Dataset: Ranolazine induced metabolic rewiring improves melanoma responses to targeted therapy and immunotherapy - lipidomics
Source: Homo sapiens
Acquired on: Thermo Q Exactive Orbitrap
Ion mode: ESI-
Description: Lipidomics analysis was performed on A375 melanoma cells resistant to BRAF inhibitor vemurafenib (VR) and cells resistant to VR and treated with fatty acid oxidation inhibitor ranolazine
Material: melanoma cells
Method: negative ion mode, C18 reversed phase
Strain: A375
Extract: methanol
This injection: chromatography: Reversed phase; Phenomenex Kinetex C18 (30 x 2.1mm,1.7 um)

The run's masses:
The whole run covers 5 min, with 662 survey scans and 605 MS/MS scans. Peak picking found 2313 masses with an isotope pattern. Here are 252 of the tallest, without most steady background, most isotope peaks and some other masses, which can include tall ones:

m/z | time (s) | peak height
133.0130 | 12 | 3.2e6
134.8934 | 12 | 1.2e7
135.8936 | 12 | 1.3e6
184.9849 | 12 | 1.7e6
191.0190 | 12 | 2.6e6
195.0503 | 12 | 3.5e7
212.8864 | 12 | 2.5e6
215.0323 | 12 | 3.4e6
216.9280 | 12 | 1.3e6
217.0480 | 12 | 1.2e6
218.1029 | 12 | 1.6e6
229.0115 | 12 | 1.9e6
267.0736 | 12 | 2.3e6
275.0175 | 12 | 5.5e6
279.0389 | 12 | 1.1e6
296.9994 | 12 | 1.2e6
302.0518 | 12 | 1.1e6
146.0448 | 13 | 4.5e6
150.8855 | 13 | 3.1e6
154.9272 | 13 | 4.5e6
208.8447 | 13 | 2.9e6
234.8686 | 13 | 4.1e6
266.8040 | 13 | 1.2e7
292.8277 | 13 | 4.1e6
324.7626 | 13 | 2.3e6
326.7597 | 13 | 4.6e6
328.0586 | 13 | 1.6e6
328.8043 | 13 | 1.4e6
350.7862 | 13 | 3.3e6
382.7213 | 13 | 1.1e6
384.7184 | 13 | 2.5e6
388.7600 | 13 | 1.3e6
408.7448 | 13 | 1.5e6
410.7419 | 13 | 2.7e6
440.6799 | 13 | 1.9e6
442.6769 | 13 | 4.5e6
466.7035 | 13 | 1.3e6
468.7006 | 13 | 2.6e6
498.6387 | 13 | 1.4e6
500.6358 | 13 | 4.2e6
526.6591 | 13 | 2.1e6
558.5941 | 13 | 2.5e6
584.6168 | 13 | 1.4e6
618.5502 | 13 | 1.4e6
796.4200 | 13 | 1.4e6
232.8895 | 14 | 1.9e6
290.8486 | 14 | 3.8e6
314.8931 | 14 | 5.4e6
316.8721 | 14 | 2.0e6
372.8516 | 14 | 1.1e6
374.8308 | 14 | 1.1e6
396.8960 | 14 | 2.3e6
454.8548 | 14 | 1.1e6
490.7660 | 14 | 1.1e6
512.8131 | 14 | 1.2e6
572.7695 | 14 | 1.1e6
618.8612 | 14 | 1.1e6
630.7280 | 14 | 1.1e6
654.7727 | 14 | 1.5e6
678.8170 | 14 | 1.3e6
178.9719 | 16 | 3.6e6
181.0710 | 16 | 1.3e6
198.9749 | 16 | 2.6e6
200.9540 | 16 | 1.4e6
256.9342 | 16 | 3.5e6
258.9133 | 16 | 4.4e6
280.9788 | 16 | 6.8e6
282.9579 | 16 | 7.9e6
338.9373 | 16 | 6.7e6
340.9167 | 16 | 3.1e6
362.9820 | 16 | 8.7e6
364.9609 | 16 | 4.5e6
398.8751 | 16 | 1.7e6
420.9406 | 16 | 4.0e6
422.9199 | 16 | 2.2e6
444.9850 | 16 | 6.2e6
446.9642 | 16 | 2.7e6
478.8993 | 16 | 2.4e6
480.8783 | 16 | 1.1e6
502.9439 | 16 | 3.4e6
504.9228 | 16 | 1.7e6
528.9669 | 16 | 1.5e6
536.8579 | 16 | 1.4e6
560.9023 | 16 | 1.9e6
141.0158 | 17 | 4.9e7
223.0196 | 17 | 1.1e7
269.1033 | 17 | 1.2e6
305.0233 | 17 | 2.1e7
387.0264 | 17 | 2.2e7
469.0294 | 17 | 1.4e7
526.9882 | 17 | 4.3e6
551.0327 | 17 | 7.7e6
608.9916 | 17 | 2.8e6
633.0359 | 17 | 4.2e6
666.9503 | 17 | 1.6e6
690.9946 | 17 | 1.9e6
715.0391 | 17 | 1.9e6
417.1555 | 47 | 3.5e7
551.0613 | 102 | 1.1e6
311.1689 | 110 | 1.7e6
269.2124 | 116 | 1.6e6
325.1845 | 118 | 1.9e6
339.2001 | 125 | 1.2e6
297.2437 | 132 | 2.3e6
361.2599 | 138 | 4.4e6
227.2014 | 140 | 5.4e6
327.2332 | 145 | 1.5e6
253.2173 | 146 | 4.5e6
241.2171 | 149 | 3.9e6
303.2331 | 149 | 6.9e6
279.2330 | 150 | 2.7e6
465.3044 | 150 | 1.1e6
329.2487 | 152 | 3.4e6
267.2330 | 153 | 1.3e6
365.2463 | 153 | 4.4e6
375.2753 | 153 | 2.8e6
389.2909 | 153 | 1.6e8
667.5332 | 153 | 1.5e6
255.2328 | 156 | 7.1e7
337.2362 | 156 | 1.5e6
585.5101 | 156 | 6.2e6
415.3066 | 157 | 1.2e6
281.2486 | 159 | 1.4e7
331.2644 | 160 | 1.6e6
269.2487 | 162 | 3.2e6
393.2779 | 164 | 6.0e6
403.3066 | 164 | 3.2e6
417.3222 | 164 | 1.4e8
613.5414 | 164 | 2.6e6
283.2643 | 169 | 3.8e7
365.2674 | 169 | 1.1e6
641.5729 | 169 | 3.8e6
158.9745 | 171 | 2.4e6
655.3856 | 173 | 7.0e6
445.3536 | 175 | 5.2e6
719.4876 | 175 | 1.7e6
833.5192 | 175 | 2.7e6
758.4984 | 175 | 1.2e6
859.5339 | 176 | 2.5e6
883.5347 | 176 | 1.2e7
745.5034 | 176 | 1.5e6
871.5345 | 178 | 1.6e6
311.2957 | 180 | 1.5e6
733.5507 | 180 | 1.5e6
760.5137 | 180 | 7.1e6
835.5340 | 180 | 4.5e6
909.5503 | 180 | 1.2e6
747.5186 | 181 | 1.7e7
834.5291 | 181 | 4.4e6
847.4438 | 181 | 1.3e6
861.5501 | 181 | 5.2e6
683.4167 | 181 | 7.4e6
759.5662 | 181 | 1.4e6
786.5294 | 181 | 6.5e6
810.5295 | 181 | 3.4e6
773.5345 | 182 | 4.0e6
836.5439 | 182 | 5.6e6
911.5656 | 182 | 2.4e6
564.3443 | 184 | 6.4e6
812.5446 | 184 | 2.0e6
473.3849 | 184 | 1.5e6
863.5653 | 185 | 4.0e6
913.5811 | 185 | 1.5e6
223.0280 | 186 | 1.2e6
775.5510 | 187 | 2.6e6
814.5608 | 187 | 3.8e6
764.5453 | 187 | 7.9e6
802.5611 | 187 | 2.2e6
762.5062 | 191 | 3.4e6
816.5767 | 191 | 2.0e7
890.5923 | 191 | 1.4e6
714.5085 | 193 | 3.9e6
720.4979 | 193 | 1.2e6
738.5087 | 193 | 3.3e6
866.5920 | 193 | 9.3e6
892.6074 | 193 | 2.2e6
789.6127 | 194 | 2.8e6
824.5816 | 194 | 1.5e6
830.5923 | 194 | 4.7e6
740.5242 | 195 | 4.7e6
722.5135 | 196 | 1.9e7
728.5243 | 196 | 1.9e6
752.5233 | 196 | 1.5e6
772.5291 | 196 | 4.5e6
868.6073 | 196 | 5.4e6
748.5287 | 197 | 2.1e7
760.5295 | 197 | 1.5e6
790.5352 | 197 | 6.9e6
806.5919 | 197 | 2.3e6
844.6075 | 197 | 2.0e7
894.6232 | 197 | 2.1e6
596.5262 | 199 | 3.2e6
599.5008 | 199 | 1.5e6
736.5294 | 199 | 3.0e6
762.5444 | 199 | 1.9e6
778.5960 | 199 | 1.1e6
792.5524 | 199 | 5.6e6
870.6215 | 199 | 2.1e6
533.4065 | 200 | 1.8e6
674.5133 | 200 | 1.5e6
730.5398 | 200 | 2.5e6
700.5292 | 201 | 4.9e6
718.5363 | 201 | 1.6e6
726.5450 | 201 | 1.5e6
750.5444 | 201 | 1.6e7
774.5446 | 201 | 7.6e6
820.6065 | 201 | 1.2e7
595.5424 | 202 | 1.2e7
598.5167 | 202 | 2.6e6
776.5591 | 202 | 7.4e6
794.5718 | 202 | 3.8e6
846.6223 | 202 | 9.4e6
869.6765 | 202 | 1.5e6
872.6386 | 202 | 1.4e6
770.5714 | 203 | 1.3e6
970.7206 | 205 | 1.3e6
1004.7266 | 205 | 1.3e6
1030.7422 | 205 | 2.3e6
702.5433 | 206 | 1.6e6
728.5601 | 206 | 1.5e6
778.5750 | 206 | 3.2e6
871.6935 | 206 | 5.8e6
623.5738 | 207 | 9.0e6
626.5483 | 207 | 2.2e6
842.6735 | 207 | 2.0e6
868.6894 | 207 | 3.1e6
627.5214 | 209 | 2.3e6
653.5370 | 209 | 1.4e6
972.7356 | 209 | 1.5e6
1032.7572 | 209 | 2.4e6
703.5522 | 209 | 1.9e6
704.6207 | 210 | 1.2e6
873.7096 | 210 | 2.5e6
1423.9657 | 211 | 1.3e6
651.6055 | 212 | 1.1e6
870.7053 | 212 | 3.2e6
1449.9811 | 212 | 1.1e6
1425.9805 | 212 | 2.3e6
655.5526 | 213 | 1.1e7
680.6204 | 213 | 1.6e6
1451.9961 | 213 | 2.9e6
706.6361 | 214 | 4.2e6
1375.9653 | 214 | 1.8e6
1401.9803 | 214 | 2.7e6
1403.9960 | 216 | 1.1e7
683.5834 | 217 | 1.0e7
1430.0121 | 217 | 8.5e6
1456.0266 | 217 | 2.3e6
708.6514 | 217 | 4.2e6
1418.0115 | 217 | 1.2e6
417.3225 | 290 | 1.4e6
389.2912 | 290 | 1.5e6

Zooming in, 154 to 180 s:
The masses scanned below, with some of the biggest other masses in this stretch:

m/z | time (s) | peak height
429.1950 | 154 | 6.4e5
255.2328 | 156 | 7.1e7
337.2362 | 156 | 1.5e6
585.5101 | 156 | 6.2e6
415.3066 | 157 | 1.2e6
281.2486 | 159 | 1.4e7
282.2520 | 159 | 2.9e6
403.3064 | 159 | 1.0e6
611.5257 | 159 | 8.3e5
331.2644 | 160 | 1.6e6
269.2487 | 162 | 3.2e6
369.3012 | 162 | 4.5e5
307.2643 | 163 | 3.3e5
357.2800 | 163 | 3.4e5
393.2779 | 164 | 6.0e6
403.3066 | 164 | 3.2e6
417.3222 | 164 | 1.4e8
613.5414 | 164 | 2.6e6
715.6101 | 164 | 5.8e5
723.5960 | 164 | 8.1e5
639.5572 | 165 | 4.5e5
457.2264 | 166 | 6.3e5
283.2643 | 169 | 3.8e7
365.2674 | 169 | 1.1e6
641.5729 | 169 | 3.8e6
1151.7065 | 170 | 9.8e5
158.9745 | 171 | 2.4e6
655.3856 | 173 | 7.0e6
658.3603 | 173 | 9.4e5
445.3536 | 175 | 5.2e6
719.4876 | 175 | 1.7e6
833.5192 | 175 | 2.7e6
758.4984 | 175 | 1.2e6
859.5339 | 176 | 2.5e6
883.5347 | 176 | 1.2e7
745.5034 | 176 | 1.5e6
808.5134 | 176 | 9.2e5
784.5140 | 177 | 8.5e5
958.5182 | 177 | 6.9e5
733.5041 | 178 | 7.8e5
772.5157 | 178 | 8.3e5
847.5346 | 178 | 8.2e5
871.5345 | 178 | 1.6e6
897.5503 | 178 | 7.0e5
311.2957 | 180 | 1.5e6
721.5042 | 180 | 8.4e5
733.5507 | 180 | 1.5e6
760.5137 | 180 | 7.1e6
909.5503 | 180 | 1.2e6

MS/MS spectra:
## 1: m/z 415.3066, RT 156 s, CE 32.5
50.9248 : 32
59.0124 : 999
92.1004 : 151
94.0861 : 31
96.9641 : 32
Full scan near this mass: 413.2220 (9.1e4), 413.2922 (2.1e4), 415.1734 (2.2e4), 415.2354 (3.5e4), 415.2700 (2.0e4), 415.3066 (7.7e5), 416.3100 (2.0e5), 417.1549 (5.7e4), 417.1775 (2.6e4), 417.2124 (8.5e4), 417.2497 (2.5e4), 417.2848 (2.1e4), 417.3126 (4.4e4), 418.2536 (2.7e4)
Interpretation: Tentative composition C23H43O6-.

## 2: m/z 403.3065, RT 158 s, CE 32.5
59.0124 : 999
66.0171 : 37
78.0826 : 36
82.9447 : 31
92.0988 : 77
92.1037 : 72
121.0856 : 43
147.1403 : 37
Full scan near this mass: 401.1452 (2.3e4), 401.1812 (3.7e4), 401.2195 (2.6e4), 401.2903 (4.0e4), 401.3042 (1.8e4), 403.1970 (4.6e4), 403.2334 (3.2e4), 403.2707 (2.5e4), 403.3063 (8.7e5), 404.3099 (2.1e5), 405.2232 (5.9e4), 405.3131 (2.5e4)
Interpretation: Tentative composition C22H43O6-. This scan alone may not settle the call.

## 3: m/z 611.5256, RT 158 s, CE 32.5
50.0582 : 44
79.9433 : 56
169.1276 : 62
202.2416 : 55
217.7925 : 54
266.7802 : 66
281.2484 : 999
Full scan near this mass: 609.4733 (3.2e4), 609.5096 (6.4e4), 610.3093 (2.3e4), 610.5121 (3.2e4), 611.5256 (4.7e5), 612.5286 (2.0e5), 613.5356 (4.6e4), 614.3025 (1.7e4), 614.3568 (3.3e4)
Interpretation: Tentative composition C37H71O6-.
Peaks:
- m/z 281.2484 C18H33O2-

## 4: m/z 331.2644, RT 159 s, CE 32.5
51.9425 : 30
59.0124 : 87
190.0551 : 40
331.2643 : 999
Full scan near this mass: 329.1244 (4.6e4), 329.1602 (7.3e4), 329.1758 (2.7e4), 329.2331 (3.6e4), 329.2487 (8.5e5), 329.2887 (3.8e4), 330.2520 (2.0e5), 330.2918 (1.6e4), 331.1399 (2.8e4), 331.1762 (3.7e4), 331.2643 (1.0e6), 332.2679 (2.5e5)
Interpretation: Tentative composition C22H35O2-.

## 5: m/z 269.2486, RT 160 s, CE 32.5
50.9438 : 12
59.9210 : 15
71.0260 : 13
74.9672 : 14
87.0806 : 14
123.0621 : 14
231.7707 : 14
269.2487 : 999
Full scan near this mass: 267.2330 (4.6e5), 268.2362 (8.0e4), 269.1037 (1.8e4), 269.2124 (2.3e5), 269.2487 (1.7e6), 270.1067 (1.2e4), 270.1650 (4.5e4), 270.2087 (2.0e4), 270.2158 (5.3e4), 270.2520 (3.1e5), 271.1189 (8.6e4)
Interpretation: Tentative composition C17H33O2-.

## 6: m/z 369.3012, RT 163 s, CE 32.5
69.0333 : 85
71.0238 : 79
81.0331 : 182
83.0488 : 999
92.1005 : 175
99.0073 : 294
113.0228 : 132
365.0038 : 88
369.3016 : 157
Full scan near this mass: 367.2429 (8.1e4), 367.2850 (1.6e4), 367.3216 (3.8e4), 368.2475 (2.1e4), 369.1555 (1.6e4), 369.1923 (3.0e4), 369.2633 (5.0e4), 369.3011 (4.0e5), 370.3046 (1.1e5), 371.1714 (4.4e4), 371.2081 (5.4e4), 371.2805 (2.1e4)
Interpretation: Likely formula C22H42O4 ([M-H]-, ion C22H41O4-).

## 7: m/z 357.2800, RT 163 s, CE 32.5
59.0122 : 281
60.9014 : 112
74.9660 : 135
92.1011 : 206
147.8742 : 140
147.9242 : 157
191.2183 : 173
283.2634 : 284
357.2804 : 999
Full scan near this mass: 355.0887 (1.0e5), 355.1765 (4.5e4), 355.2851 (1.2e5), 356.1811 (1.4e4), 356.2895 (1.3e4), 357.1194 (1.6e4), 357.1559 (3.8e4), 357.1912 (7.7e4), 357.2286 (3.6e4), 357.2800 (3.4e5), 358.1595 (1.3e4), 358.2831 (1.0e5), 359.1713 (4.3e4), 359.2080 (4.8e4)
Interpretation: Tentative composition C24H37O2-. This scan alone may not settle the call.

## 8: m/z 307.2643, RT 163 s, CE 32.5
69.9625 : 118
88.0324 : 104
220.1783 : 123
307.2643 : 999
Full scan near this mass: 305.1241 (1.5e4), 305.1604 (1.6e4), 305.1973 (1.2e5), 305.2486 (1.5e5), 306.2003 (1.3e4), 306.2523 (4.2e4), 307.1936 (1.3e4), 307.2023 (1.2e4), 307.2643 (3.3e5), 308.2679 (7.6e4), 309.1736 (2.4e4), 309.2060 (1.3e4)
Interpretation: Tentative composition C20H35O2-. This scan alone may not settle the call.

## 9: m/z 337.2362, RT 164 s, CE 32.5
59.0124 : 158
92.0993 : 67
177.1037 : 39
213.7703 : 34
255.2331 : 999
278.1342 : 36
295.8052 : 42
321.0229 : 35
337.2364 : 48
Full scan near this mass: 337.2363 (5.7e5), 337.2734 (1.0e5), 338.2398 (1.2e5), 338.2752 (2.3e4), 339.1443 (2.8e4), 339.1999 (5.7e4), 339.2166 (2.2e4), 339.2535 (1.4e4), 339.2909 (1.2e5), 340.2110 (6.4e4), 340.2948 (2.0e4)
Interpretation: Tentative composition C18H34NaO4-. This ion alone may not settle the call.
Peaks:
- m/z 255.2331 C16H31O2-
- m/z 337.2364 C18H34NaO4- precursor

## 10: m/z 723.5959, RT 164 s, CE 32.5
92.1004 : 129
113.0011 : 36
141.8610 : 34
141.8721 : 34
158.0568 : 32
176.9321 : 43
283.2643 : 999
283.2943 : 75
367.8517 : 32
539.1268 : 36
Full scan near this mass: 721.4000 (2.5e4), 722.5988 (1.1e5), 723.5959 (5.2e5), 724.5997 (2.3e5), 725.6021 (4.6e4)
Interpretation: Tentative formulas, best first: C47H79O5- 0.08.

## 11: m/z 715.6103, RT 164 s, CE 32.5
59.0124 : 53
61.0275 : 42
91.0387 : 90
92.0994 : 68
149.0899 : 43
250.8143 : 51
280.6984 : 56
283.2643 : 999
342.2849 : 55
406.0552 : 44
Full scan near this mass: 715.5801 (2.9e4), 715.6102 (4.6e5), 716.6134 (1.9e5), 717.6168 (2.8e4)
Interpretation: Tentative composition C42H83O8-. This scan alone may not settle the call.
Peaks:
- m/z 283.2643 C18H35O2-

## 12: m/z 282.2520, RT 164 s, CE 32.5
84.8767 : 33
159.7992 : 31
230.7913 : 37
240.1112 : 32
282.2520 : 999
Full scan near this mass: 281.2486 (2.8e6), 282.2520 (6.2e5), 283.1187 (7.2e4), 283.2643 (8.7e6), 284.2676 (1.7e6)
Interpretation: Tentative composition C18H33O2-. What was isolated is the M+1 isotope of that ion.

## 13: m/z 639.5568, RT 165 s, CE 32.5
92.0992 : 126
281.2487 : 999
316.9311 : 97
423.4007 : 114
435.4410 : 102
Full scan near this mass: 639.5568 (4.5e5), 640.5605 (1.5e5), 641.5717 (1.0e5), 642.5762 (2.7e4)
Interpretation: Tentative composition C39H75O6-.
Peaks:
- m/z 281.2487 C18H33O2-

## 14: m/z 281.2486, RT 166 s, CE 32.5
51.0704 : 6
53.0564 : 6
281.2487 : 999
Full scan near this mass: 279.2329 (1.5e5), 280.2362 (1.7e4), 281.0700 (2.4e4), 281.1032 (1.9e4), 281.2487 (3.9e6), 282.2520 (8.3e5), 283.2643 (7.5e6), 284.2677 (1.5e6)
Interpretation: Tentative composition C18H33O2-. This scan alone may not settle the call.

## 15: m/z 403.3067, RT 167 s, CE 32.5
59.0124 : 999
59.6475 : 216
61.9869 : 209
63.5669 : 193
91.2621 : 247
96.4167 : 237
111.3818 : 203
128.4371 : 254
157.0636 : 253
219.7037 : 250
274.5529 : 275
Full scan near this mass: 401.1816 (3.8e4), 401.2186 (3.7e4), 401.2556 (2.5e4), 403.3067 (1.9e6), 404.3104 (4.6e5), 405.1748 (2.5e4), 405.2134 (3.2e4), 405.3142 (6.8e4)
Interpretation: Tentative composition C22H43O6-. Some main peaks are unassigned, so the spectrum may be mixed.

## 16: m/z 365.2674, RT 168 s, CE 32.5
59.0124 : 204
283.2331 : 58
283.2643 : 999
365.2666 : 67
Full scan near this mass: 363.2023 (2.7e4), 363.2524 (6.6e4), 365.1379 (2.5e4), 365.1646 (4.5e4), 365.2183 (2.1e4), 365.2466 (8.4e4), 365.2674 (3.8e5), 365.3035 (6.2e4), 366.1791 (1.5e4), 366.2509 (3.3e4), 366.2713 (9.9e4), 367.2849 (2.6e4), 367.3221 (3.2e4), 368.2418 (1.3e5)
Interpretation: Tentative composition C20H38NaO4-. This ion alone may not settle the call.
Peaks:
- m/z 283.2643 C18H35O2-
- m/z 365.2666 C20H38NaO4- precursor

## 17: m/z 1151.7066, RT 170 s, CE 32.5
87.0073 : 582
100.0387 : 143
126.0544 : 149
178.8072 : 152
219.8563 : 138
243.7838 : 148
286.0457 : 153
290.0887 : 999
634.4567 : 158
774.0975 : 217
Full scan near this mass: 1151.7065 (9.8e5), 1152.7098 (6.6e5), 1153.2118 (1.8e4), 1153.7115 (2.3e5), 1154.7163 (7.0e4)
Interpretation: The ion is C57H103N2O21-.

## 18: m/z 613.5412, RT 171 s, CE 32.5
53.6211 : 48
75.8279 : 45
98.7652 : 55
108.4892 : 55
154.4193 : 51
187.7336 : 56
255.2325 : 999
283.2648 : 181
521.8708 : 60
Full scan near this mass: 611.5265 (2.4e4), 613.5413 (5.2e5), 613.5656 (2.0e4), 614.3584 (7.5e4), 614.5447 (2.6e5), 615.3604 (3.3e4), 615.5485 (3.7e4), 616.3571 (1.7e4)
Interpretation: Tentative composition C37H73O6-.
Peaks:
- m/z 255.2325 C16H31O2-

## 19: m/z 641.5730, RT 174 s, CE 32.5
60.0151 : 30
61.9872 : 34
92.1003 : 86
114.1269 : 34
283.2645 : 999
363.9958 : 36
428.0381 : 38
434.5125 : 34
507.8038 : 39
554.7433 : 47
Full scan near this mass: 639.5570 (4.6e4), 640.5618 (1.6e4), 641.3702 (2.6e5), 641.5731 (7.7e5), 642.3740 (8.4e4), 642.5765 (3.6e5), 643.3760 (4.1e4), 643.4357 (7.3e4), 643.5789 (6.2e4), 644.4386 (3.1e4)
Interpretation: The ion is C39H77O6-. This scan alone may not settle the call.
Peaks:
- m/z 283.2645 C18H35O2-

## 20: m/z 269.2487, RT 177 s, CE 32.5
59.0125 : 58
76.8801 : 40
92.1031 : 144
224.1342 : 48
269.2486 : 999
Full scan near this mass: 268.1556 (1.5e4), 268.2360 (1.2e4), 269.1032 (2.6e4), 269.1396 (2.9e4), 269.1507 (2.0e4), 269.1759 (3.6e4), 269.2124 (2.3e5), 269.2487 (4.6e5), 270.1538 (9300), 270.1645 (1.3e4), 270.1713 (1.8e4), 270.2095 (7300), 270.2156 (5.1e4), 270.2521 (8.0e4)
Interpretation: Tentative composition C17H33O2-. Possibly formed in the source.

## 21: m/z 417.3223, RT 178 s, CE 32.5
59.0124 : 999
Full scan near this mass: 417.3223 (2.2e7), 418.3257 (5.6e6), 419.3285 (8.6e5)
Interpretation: Elutes with scan 15, and the two masses fit one molecule, C21H42O4, as [M+HCOO]- there and [M+CH3COO]- here. The ion is then C23H45O6-.

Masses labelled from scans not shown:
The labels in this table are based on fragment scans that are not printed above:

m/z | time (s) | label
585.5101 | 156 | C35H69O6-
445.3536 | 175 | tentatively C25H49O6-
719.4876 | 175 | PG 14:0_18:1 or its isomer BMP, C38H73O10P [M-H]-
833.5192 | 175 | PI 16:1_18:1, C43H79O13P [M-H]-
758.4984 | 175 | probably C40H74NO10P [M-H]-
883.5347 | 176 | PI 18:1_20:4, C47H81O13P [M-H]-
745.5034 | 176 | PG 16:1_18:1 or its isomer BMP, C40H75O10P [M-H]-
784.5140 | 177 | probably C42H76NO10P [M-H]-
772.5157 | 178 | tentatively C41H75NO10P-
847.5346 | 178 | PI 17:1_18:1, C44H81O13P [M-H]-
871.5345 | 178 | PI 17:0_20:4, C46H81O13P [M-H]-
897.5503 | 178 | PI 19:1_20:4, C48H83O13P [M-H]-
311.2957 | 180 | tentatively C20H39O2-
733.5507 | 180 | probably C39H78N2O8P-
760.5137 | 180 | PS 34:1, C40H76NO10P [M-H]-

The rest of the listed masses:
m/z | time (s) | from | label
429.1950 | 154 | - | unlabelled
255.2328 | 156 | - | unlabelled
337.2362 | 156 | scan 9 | tentatively C18H34NaO4-
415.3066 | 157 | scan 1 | tentatively C23H43O6-
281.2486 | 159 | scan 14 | tentatively C18H33O2-
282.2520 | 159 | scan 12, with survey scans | probably an isotope peak of 281.2486
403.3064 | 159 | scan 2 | tentatively C22H43O6-
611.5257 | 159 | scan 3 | tentatively C37H71O6-
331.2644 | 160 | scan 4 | tentatively C22H35O2-
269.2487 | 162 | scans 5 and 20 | tentatively C17H33O2-
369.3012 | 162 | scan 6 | probably C22H42O4 [M-H]-
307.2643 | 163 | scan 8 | tentatively C20H35O2-
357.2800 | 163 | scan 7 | tentatively C24H37O2-
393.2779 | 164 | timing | probably [M+Cl]- of the molecule that gives 417.3222 (tentatively C21H42O4)
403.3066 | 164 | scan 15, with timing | probably [M+HCOO]- of the molecule that gives 417.3222 (tentatively C21H42O4)
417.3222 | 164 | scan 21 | tentatively C23H45O6-, which with 403.3066 and 393.2779 fits [M+CH3COO]- of C21H42O4
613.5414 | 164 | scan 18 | tentatively C37H73O6-
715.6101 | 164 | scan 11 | tentatively C42H83O8-
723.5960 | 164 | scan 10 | unlabelled
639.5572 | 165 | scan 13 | tentatively C39H75O6-
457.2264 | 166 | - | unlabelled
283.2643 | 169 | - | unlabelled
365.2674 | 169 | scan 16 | tentatively C20H38NaO4-
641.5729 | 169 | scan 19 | probably C39H77O6-
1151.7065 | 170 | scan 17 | probably C57H103N2O21-
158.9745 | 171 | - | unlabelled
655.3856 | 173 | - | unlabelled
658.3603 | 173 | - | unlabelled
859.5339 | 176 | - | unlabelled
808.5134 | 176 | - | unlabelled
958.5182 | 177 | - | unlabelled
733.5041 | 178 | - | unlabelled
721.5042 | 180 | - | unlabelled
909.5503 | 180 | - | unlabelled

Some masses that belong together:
- At 164 s, 3 masses probably come from one molecule, C21H42O4: 417.3222 [M+CH3COO]-, 403.3066 [M+HCOO]- and 393.2779 [M+Cl]-.